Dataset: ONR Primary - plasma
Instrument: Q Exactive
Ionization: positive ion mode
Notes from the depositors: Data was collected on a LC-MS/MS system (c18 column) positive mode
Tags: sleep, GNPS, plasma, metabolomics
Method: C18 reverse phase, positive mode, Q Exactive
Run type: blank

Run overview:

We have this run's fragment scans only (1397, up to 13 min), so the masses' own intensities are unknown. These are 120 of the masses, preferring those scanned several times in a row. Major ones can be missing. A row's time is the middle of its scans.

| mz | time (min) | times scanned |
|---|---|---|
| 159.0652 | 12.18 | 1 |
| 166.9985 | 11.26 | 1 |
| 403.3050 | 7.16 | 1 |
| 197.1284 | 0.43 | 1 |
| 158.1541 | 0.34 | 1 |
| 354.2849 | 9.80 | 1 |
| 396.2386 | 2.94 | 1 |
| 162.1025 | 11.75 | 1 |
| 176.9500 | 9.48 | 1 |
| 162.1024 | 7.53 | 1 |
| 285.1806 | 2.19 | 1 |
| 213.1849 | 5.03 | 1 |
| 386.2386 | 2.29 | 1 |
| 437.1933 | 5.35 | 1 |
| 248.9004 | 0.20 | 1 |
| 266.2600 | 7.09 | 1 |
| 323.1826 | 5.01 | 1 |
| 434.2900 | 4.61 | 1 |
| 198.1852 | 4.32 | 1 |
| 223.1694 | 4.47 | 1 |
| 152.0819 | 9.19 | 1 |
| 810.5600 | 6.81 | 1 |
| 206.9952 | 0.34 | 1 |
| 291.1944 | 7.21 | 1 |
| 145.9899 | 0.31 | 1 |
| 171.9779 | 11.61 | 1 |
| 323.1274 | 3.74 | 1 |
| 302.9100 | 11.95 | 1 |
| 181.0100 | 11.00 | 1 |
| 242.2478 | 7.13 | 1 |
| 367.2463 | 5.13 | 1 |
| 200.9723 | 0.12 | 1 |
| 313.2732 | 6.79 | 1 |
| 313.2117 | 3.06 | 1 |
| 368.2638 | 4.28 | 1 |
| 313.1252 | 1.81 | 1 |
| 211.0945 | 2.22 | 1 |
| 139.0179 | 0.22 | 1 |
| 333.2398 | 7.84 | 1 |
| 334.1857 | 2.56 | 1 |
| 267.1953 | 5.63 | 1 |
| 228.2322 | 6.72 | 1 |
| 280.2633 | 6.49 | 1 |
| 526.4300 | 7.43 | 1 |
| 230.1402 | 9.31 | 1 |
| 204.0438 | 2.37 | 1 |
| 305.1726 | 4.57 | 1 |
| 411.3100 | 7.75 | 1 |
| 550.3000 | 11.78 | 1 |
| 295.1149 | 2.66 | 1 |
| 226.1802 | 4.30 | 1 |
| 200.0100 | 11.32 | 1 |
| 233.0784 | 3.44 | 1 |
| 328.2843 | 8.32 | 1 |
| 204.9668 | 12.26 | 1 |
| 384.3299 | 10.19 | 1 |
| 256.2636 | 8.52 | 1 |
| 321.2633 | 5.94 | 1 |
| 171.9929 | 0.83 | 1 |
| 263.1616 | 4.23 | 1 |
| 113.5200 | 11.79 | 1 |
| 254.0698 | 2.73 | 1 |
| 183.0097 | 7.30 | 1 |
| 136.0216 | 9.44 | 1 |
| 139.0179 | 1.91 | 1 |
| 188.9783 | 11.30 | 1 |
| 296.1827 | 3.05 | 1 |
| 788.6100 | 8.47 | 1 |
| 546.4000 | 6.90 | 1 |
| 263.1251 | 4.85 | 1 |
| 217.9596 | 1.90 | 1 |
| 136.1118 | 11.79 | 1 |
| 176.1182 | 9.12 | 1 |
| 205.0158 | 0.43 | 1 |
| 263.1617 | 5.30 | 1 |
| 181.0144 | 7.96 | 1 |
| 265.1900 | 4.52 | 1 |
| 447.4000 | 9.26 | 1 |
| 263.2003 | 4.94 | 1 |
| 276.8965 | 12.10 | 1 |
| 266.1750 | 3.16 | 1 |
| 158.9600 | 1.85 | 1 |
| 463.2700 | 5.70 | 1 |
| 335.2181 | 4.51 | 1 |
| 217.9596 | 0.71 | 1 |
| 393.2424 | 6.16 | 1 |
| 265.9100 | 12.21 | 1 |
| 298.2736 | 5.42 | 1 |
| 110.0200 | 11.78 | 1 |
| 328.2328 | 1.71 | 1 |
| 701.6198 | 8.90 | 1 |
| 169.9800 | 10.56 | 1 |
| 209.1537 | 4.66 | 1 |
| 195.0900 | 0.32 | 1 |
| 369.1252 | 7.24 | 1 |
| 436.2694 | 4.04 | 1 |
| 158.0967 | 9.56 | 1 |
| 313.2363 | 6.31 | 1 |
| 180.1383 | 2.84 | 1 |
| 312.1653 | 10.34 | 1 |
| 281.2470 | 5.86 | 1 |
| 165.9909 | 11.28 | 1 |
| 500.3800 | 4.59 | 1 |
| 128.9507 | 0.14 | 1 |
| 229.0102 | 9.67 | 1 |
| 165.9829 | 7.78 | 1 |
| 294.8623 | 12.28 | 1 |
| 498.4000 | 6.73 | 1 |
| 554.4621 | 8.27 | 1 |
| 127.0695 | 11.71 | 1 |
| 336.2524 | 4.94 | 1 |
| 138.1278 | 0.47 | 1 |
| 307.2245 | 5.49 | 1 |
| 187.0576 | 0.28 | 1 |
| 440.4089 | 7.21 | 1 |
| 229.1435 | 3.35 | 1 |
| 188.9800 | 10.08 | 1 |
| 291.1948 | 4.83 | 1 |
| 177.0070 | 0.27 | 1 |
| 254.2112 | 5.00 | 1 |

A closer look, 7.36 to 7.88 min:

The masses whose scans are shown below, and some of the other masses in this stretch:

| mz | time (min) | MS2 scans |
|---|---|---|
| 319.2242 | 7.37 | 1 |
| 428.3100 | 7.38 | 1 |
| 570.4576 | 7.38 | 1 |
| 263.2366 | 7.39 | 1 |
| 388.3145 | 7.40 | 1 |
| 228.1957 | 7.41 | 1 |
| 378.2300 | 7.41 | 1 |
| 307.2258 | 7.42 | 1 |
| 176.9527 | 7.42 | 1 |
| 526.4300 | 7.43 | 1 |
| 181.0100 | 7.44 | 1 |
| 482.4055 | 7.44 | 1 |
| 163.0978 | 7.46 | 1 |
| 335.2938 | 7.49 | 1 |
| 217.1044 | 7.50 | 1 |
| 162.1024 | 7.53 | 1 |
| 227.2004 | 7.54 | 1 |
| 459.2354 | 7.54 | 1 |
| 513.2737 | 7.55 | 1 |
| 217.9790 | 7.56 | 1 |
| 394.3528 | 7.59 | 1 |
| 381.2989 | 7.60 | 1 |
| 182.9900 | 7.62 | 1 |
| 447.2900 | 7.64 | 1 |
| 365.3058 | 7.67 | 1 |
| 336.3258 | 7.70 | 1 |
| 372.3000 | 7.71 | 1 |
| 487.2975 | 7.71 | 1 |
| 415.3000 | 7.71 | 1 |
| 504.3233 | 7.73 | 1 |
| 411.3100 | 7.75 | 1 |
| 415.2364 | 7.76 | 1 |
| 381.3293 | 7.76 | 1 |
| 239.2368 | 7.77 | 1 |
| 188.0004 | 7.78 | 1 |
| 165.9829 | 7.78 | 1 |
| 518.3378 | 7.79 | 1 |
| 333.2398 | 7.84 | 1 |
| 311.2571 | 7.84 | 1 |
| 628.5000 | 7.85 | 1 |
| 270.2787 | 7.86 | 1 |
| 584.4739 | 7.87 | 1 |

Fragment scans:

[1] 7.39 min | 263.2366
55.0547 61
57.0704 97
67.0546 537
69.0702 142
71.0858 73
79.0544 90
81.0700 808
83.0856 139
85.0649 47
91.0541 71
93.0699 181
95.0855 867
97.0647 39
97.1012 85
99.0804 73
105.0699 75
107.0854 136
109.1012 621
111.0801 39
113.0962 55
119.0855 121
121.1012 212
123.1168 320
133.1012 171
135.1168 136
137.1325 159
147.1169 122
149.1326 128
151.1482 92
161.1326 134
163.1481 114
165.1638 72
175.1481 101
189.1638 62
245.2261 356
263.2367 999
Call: Losses from the precursor: H2O to 245.2261. The ion is C18H31O+.

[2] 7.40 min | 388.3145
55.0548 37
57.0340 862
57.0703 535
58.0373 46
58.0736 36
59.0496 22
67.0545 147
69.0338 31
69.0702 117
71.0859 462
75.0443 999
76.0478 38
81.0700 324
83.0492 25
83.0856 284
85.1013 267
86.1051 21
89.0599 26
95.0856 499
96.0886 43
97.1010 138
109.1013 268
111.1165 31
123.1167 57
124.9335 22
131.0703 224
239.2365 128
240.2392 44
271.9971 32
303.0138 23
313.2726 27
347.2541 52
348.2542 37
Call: By mass alone: 95.0856 C7H11+, 75.0443 C3H7O2+, 71.0859 C5H11+, 57.0703 C4H9+, 57.0340 C3H5O+. Formula: undetermined. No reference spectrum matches.

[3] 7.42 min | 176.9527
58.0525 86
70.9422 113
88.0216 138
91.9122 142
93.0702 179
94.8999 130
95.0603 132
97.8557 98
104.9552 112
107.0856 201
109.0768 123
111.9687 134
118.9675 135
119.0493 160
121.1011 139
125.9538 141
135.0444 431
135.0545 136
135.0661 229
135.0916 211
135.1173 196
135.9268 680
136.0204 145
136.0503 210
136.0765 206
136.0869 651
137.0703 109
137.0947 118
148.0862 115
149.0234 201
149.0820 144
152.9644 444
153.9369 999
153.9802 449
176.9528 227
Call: Formula: undetermined. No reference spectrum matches.

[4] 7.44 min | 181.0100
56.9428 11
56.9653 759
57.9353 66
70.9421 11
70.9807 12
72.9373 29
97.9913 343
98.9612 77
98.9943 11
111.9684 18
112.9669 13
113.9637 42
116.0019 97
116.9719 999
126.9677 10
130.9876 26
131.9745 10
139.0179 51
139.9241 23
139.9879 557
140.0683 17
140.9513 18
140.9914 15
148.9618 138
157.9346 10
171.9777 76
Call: Reads as inorganic or metal-containing ion.

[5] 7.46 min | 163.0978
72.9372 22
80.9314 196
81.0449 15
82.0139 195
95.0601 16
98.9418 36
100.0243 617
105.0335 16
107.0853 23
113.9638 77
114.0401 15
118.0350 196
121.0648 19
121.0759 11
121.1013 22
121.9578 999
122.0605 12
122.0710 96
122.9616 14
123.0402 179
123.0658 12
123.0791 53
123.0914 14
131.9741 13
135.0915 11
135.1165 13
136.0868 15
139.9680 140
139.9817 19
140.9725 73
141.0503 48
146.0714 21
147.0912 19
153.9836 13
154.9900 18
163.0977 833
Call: Tentative composition C8H11N4+. This spectrum alone may not be enough to confirm it. Much of the strong signal is not assigned to this ion.

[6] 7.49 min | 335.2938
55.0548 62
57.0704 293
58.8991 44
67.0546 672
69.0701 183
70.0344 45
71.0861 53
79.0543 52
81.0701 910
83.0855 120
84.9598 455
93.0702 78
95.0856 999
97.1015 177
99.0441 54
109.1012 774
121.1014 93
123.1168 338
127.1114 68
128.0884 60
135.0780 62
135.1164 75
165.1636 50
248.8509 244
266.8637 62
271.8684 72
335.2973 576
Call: By mass alone: 123.1168 C9H15+, 109.1012 C8H13+, 95.0856 C7H11+, 81.0701 C6H9+, 67.0546 C5H7+. Ranked ion formulas (unconfirmed): C22H39O2+ 0.75. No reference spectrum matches.

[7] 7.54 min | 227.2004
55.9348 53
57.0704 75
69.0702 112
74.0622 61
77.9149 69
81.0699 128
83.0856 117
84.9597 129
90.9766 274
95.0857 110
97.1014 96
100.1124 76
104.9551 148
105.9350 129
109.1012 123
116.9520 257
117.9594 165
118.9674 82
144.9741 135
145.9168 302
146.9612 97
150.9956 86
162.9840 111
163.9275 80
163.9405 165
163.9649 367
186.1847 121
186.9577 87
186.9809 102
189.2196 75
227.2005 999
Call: Tentative composition C14H27O2+. Much of the strong signal is not assigned to this ion.

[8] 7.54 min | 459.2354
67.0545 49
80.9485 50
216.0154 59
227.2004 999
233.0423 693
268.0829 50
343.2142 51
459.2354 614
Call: Tentative composition C24H36NaO7+.

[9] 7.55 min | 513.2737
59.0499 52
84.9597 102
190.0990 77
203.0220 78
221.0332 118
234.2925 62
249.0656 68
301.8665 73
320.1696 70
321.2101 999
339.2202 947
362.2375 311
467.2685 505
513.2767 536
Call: Losses from the precursor: CH2O2 to 467.2685. Ranked ion formulas (unconfirmed): C24H41N4O6S+ 0.08. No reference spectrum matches.

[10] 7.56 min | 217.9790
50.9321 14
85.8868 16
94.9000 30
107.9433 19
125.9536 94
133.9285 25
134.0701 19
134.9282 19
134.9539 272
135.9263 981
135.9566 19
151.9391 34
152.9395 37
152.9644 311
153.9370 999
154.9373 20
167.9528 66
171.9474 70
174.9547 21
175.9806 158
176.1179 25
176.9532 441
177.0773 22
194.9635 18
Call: Reads as inorganic or metal-containing ion.

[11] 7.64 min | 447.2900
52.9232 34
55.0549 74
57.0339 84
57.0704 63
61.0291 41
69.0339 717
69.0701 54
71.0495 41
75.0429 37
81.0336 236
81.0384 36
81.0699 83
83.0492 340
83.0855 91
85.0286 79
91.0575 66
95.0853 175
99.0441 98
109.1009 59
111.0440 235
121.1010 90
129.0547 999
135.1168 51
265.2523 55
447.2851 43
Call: By mass alone: 129.0547 C6H9O3+, 111.0440 C6H7O2+, 83.0492 C5H7O+, 81.0336 C5H5O+, 69.0339 C4H5O+. Ranked ion formulas (unconfirmed): C30H39O3+ 0.79. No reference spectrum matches.

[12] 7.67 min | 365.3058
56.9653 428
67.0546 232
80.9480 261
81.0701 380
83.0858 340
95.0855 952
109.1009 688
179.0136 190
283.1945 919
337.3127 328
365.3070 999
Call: Tentative composition C23H41O3+.

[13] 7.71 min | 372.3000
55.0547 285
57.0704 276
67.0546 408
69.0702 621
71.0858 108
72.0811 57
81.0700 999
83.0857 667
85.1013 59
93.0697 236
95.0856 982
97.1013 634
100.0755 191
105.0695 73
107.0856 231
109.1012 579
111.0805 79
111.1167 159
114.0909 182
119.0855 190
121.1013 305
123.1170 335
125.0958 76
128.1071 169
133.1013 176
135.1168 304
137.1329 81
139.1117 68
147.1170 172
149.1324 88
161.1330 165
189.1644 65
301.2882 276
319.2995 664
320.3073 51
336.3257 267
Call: By mass alone: 97.1013 C7H13+, 95.0856 C7H11+, 83.0857 C6H11+, 81.0700 C6H9+, 69.0702 C5H9+. Ranked ion formulas (unconfirmed): C23H38N3O+ 0.13. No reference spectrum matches.

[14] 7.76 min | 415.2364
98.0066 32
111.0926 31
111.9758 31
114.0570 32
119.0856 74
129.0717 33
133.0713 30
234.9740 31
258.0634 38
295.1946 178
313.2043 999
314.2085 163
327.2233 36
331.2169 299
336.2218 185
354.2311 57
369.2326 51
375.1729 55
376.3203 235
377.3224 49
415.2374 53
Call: By mass alone: 119.0856 C9H11+. Ranked ion formulas (unconfirmed): C19H35N4O4S+ 0.18. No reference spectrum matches.

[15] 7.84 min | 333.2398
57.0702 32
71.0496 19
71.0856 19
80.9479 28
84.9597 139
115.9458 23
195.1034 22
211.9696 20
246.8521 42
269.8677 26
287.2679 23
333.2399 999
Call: The ion is C19H34NaO3+. Another ion of the same compound would help confirm this.

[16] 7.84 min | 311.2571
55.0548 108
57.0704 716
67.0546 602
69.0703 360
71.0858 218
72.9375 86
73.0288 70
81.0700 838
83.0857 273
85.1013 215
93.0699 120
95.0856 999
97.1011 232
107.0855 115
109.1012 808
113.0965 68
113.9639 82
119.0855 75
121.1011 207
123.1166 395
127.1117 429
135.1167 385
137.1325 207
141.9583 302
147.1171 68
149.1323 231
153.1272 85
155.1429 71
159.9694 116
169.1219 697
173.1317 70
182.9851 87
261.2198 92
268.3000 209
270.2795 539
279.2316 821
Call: Losses from the precursor: CH4O to 279.2316. Likely the lipid FA 18:2;O methyl ester (C19H34O3, [M+H]+).

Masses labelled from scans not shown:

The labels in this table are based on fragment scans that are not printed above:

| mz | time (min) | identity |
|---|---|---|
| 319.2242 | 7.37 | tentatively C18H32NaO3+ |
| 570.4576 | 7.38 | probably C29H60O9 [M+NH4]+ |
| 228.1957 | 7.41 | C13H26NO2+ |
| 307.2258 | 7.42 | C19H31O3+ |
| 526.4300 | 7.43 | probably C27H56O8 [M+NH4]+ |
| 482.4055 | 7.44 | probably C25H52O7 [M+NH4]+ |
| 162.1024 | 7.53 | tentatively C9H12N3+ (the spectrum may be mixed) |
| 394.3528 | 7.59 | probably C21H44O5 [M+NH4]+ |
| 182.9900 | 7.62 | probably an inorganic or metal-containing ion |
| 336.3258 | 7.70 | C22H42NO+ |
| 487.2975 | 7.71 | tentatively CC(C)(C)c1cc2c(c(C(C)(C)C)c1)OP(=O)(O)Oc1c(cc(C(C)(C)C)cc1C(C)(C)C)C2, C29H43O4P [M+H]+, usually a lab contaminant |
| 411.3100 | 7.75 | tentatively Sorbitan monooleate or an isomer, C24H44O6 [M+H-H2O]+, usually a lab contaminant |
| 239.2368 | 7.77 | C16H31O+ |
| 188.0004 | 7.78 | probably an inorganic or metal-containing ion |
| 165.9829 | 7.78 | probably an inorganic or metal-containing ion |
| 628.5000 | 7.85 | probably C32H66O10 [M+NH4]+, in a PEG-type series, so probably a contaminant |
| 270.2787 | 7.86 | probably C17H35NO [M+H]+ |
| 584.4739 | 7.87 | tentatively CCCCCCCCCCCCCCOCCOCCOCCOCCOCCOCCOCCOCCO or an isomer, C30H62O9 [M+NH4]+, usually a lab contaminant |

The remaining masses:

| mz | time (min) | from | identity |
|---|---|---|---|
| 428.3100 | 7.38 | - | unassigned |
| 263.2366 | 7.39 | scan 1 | C18H31O+ |
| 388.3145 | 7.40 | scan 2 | unassigned |
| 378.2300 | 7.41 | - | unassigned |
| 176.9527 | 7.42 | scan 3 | unassigned |
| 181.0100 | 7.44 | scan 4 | probably an inorganic or metal-containing ion |
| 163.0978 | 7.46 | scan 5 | tentatively C8H11N4+ (the spectrum may be mixed) |
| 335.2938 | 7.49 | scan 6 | unassigned |
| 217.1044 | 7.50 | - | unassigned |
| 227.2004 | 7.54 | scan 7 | tentatively C14H27O2+ (the spectrum may be mixed) |
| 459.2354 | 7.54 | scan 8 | tentatively C24H36NaO7+ |
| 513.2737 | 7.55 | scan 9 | unassigned |
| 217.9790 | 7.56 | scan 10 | probably an inorganic or metal-containing ion |
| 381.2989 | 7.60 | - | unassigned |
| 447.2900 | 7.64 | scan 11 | unassigned |
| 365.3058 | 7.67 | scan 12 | tentatively C23H41O3+ |
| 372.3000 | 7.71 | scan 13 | unassigned |
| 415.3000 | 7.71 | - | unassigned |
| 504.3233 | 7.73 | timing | probably [M+NH4]+ of the molecule that gives 487.2975 (C29H43O4P), usually a lab contaminant |
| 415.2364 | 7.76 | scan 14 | unassigned |
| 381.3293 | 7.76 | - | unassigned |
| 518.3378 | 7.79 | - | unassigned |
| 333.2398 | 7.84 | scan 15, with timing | probably [M+Na]+ of the molecule that gives 311.2571 (likely FA 18:2;O methyl ester) |
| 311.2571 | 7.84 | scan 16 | likely FA 18:2;O methyl ester, C19H34O3 [M+H]+ |

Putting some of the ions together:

- At 7.71 min, 2 masses probably come from one molecule, tentatively CC(C)(C)c1cc2c(c(C(C)(C)C)c1)OP(=O)(O)Oc1c(cc(C(C)(C)C)cc1C(C)(C)C)C2 (C29H43O4P), usually a lab contaminant: 487.2975 [M+H]+ and 504.3233 [M+NH4]+.
- At 7.84 min, 2 masses probably come from one molecule, likely FA 18:2;O methyl ester (C19H34O3): 311.2571 [M+H]+ and 333.2398 [M+Na]+.